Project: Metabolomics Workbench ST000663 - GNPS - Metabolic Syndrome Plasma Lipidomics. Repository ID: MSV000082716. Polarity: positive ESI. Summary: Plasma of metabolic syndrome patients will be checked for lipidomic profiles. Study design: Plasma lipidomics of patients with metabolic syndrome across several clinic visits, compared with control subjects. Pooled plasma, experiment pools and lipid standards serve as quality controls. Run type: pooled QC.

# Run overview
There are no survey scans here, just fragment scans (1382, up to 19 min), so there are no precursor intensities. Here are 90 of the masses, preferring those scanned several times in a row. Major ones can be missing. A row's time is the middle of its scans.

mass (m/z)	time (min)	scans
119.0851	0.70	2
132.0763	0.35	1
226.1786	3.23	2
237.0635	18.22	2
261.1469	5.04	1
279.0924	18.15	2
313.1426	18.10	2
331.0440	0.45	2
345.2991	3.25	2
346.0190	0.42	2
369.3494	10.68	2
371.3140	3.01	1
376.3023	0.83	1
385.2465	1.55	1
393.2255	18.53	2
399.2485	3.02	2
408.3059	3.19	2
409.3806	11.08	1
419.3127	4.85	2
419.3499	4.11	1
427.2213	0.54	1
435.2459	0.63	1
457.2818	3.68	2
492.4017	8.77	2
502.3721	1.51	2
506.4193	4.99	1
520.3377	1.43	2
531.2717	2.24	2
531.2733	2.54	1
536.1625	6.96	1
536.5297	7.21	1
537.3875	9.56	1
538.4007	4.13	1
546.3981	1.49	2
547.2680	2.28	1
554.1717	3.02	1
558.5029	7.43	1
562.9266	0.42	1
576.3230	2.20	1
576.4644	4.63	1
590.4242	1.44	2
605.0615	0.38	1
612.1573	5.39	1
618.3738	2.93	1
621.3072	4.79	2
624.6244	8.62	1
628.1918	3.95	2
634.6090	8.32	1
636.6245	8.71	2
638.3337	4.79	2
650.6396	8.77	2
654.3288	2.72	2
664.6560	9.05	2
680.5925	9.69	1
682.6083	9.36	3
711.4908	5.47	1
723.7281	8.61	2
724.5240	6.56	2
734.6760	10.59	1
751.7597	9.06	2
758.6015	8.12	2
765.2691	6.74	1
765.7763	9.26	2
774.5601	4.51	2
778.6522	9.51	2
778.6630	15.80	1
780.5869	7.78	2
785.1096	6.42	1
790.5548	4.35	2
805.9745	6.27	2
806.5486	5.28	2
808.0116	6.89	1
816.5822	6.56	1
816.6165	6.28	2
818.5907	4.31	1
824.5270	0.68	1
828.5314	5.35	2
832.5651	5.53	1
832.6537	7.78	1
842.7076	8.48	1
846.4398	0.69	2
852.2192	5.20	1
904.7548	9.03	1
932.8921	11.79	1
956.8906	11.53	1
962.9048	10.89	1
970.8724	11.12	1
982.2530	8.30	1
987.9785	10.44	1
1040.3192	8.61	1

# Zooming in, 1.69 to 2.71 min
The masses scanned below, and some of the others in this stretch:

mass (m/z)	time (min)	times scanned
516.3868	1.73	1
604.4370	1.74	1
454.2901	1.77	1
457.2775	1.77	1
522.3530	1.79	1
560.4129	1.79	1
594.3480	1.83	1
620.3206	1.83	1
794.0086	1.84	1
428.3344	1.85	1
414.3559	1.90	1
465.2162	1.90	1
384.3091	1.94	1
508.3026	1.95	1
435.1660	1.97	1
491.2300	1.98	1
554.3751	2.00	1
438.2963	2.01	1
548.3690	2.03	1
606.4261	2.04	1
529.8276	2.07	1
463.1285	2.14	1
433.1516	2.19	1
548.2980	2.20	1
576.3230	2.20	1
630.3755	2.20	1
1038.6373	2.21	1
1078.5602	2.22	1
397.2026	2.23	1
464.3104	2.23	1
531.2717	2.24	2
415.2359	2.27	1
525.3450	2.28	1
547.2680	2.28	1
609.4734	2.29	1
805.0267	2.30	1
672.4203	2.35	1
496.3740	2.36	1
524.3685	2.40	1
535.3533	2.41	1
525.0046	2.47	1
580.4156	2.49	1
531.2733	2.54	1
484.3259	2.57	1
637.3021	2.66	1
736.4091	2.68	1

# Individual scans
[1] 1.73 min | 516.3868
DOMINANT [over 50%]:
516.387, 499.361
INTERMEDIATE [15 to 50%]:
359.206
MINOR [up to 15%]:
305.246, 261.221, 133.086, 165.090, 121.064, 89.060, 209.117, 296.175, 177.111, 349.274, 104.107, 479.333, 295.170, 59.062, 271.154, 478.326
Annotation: C28H54NO7+; most likely C28H50O7 as [M+NH4]+. No structure assigned. (p = 0.95).
Ranked candidates for C28H50O7 [M+NH4]+:
- 0.08 CCCCCCCCCCc1ccc(OCCOCCOCCOCCOCCOCCO)cc1
- 0.03 CCCCCCCC(C)(C)c1ccc(OCCOCCOCCOCCOCCOCCO)cc1 (in silico)
- 0.89 other
Assigned peaks:
- 121.064 = C8H9O+
- 165.090 = C10H13O2+
- 209.117 = C12H17O3+
- 261.221 = C18H29O+
- 359.206 = C18H31O7+ (loss of C10H23N)
- 499.361 = C28H51O7+ (loss of NH3)
- 516.387 = C28H54NO7+ precursor

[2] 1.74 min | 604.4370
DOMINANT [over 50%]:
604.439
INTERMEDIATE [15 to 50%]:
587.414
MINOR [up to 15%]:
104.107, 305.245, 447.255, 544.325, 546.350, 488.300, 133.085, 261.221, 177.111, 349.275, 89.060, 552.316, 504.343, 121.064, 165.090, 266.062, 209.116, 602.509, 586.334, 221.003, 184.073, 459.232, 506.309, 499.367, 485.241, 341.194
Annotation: The ion is C32H62NO9+. (p = 0.97).
Assigned peaks:
- 121.064 = C8H9O+
- 165.090 = C10H13O2+
- 209.116 = C12H17O3+
- 261.221 = C18H29O+
- 305.245 = C20H33O2+
- 587.414 = C32H59O9+ (loss of NH3)
- 604.439 = C32H62NO9+ precursor

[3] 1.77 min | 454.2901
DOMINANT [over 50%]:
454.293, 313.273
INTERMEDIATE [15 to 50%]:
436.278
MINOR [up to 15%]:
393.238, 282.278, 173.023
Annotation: Fragments are those of a lysophosphatidylethanolamine. Mass fits LPE 16:0, C21H44NO7P, as [M+H]+.
Assigned peaks:
- 282.278 = C18H36NO+ (loss of C3H9O6P)
- 313.273 = C19H37O3+ (loss of C2H8NO4P)
- 393.238 = C19H38O6P+ (loss of C2H7NO)
- 454.293 = C21H45NO7P+ precursor

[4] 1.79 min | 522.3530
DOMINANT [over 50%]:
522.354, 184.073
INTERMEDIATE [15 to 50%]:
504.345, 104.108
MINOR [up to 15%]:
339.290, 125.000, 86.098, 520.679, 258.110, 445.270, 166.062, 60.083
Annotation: lysophosphatidylcholine; LPC 18:1; C26H52NO7P; [M+H]+. Double-bond position and branching are not determined.
Assigned peaks:
- 104.108 = C5H14NO+
- 125.000 = C2H6O4P+
- 166.062 = C5H13NO3P+
- 184.073 = C5H15NO4P+
- 258.110 = C8H21NO6P+
- 339.290 = C21H39O3+ (loss of C5H14NO4P)
- 445.270 = C23H42O6P+
- 504.345 = C26H51NO6P+ (loss of H2O)
- 522.354 = C26H53NO7P+ precursor

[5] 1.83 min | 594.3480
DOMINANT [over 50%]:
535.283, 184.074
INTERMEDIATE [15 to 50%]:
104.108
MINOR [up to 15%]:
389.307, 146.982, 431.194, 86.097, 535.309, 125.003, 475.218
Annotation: Likely the lipid LPC 22:4 (C30H54NO7P, [M+Na]+). (p = 0.88).
Assigned peaks:
- 86.097 = C5H12N+
- 104.108 = C5H14NO+
- 146.982 = C2H5NaO4P+
- 389.307 = C25H41O3+
- 535.283 = C27H45NaO7P+ (loss of C3H9N)

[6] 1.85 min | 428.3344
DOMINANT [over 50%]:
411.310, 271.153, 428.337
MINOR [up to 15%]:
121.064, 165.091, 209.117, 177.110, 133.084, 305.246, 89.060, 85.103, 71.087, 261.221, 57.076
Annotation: C24H46NO5+; most likely C24H42O5 as [M+NH4]+. No structure assigned. (p = 0.99).
Assigned peaks:
- 121.064 = C8H9O+
- 165.091 = C10H13O2+
- 209.117 = C12H17O3+
- 271.153 = C14H23O5+ (loss of C10H23N)
- 411.310 = C24H43O5+ (loss of NH3)
- 428.337 = C24H46NO5+ precursor

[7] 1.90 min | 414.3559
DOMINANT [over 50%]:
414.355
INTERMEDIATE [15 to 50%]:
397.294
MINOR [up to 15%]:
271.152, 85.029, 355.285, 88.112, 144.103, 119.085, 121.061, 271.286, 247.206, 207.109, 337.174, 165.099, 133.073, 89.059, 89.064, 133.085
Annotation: Lipid: CAR 17:0 (C24H47NO4, [M+H]+).
Assigned peaks:
- 85.029 = C4H5O2+
- 88.112 = C5H14N+
- 119.085 = C9H11+
- 355.285 = C21H39O4+ (loss of C3H9N)
- 414.355 = C24H48NO4+ precursor

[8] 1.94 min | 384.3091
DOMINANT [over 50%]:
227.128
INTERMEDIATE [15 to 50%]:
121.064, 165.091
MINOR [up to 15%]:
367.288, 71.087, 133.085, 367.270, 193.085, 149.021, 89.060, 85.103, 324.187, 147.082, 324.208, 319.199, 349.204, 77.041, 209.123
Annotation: C22H42NO4+; most likely C22H38O4 as [M+NH4]+. No structure assigned. (p = 0.93).
Ranked candidates for C22H38O4 [M+NH4]+:
- 0.11 2-[2-(2-decoxyethoxy)ethoxy]ethoxybenzene, CCCCCCCCCCOCCOCCOCCOc1ccccc1
- 0.89 other
Assigned peaks:
- 71.087 = C5H11+
- 121.064 = C8H9O+
- 165.091 = C10H13O2+
- 193.085 = C11H13O3+
- 227.128 = C12H19O4+ (loss of C10H23N)

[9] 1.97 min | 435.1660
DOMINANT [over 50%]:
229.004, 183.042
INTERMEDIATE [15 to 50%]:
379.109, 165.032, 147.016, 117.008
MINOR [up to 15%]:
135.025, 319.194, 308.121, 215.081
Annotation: C19H33O7P2+; most likely C19H32O7P2 as [M+H]+. No structure assigned. (p = 0.94). Class: Benzene and substituted derivatives.
Ranked candidates for C19H32O7P2 [M+H]+:
- 0.20 CC(C)(C)c1ccc(OP2OCC(CO)(COP(O)O)CO2)c(C(C)(C)C)c1 (in silico)
- 0.80 other
Assigned peaks:
- 379.109 = C15H25O7P2+ (loss of C4H8)

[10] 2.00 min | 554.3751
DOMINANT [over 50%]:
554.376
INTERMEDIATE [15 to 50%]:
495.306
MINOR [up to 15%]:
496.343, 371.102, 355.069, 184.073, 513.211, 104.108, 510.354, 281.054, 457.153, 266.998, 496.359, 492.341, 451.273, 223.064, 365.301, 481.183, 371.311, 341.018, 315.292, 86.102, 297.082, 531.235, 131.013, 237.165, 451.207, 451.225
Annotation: Neutral losses: C3H9N to 495.306. Small ions: 104.108 C5H14NO+. No confident formula. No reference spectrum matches.

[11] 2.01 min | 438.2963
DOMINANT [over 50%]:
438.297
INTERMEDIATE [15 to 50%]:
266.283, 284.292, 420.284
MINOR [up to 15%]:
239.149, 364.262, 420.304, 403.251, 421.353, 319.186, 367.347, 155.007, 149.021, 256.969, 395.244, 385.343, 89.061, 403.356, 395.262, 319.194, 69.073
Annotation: Level 3: C21H44NO6P | [M+H]+ | LPE O-16:1 or isomer. Double-bond position and branching are not determined.
Assigned peaks:
- 266.283 = C18H36N+ (loss of C3H9O6P)
- 284.292 = C18H38NO+ (loss of C3H7O5P)
- 364.262 = C18H39NO4P+ (loss of C3H6O2)
- 420.284 = C21H43NO5P+ (loss of H2O)
- 438.297 = C21H45NO6P+ precursor

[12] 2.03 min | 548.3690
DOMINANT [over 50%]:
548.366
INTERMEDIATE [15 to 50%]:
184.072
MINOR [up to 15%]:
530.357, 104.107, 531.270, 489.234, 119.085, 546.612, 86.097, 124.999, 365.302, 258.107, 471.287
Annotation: Fragments are those of a lysophosphatidylcholine. Mass fits LPC 20:2, C28H54NO7P, as [M+H]+. Double-bond position and branching are not determined.
Assigned peaks:
- 86.097 = C5H12N+
- 104.107 = C5H14NO+
- 119.085 = C9H11+
- 124.999 = C2H6O4P+
- 184.072 = C5H15NO4P+
- 530.357 = C28H53NO6P+ (loss of H2O)
- 548.366 = C28H55NO7P+ precursor

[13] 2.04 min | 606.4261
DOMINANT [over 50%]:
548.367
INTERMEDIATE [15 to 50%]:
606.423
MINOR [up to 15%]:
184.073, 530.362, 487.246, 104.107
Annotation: Small ions: 104.107 C5H14NO+. Tentative formulas, best first: C33H61NNaO7+, score 0.08. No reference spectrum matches.

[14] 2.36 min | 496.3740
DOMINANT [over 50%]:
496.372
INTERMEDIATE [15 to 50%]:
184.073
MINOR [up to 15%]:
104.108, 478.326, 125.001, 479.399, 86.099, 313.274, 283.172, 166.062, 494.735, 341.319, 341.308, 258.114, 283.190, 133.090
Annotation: C25H55NO6P+; most likely C25H54NO6P as [M+H]+. No structure assigned. This scan alone may not settle the call. (p = 0.91).
Assigned peaks:
- 104.108 = C5H14NO+
- 125.001 = C2H6O4P+
- 166.062 = C5H13NO3P+
- 184.073 = C5H15NO4P+
- 313.274 = C19H37O3+
- 496.372 = C25H55NO6P+ precursor

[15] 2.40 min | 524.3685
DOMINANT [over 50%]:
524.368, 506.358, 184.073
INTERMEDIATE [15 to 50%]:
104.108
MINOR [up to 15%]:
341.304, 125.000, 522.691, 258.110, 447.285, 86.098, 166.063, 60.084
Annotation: LPC 18:0, C26H54NO7P, [M+H]+; lysophosphatidylcholine by its class-specific fragments.
Assigned peaks:
- 104.108 = C5H14NO+
- 125.000 = C2H6O4P+
- 166.063 = C5H13NO3P+
- 184.073 = C5H15NO4P+
- 258.110 = C8H21NO6P+
- 341.304 = C21H41O3+ (loss of C5H14NO4P)
- 447.285 = C23H44O6P+
- 506.358 = C26H53NO6P+ (loss of H2O)
- 524.368 = C26H55NO7P+ precursor

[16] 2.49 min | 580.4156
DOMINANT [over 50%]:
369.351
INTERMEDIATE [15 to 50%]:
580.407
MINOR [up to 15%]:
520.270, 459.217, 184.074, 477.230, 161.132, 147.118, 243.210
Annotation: Tentative formulas, best first: C33H58NO7+, score 0.19. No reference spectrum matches.

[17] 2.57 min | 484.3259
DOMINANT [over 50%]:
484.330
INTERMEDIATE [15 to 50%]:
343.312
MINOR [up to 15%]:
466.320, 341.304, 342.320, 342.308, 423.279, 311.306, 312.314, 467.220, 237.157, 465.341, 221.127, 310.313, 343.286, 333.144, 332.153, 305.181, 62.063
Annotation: Neutral losses: H2O to 466.320, C2H8NO4P to 343.312. No confident formula. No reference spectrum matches.

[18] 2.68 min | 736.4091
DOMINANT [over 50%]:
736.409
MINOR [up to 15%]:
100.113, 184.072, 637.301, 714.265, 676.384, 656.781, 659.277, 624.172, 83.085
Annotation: Small ions: 100.113 C6H14N+, 83.085 C6H11+. No confident formula. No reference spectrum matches.

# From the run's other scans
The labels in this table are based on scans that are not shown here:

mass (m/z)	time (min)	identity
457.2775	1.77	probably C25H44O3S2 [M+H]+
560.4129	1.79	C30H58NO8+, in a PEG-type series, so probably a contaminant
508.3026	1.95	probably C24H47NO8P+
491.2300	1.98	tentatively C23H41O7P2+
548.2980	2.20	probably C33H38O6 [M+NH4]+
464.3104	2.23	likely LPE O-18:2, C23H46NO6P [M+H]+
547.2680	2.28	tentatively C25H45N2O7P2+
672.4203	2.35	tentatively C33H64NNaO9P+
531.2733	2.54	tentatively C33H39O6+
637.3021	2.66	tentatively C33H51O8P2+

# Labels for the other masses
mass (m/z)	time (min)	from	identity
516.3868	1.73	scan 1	probably C28H50O7 [M+NH4]+, in a PEG-type series, so probably a contaminant
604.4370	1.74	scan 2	C32H62NO9+, in a PEG-type series, so probably a contaminant
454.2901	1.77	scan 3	LPE 16:0, C21H44NO7P [M+H]+
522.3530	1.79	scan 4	LPC 18:1, C26H52NO7P [M+H]+
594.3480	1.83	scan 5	likely LPC 22:4, C30H54NO7P [M+Na]+
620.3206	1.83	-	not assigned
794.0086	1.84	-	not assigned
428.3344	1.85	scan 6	probably C24H42O5 [M+NH4]+, in a PEG-type series, so probably a contaminant
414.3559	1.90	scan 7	CAR 17:0, C24H47NO4 [M+H]+
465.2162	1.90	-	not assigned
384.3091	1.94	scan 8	probably C22H38O4 [M+NH4]+, in a PEG-type series, so probably a contaminant
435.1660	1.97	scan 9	probably C19H32O7P2 [M+H]+
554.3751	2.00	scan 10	not assigned
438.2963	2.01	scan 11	tentatively LPE O-16:1 or an isomer, C21H44NO6P [M+H]+
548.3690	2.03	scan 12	LPC 20:2, C28H54NO7P [M+H]+
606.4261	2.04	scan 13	not assigned
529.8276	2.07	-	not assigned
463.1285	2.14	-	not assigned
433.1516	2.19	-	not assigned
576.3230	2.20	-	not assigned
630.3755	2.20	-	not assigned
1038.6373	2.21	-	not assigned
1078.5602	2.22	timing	probably [2M+NH4]+ of the molecule that gives 548.2980 (C33H38O6)
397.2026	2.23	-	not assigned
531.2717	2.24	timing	probably [M+H]+ of the molecule that gives 548.2980 (C33H38O6)
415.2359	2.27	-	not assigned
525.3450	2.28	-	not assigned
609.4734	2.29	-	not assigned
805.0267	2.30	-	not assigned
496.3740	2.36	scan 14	probably C25H54NO6P [M+H]+
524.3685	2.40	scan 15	LPC 18:0, C26H54NO7P [M+H]+
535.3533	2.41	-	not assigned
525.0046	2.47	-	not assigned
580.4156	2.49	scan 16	not assigned
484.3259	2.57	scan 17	not assigned
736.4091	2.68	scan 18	not assigned

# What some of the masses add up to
- At 2.20 min, 3 masses probably come from one molecule, C33H38O6: 548.2980 [M+NH4]+, 531.2717 [M+H]+ and 1078.5602 [2M+NH4]+.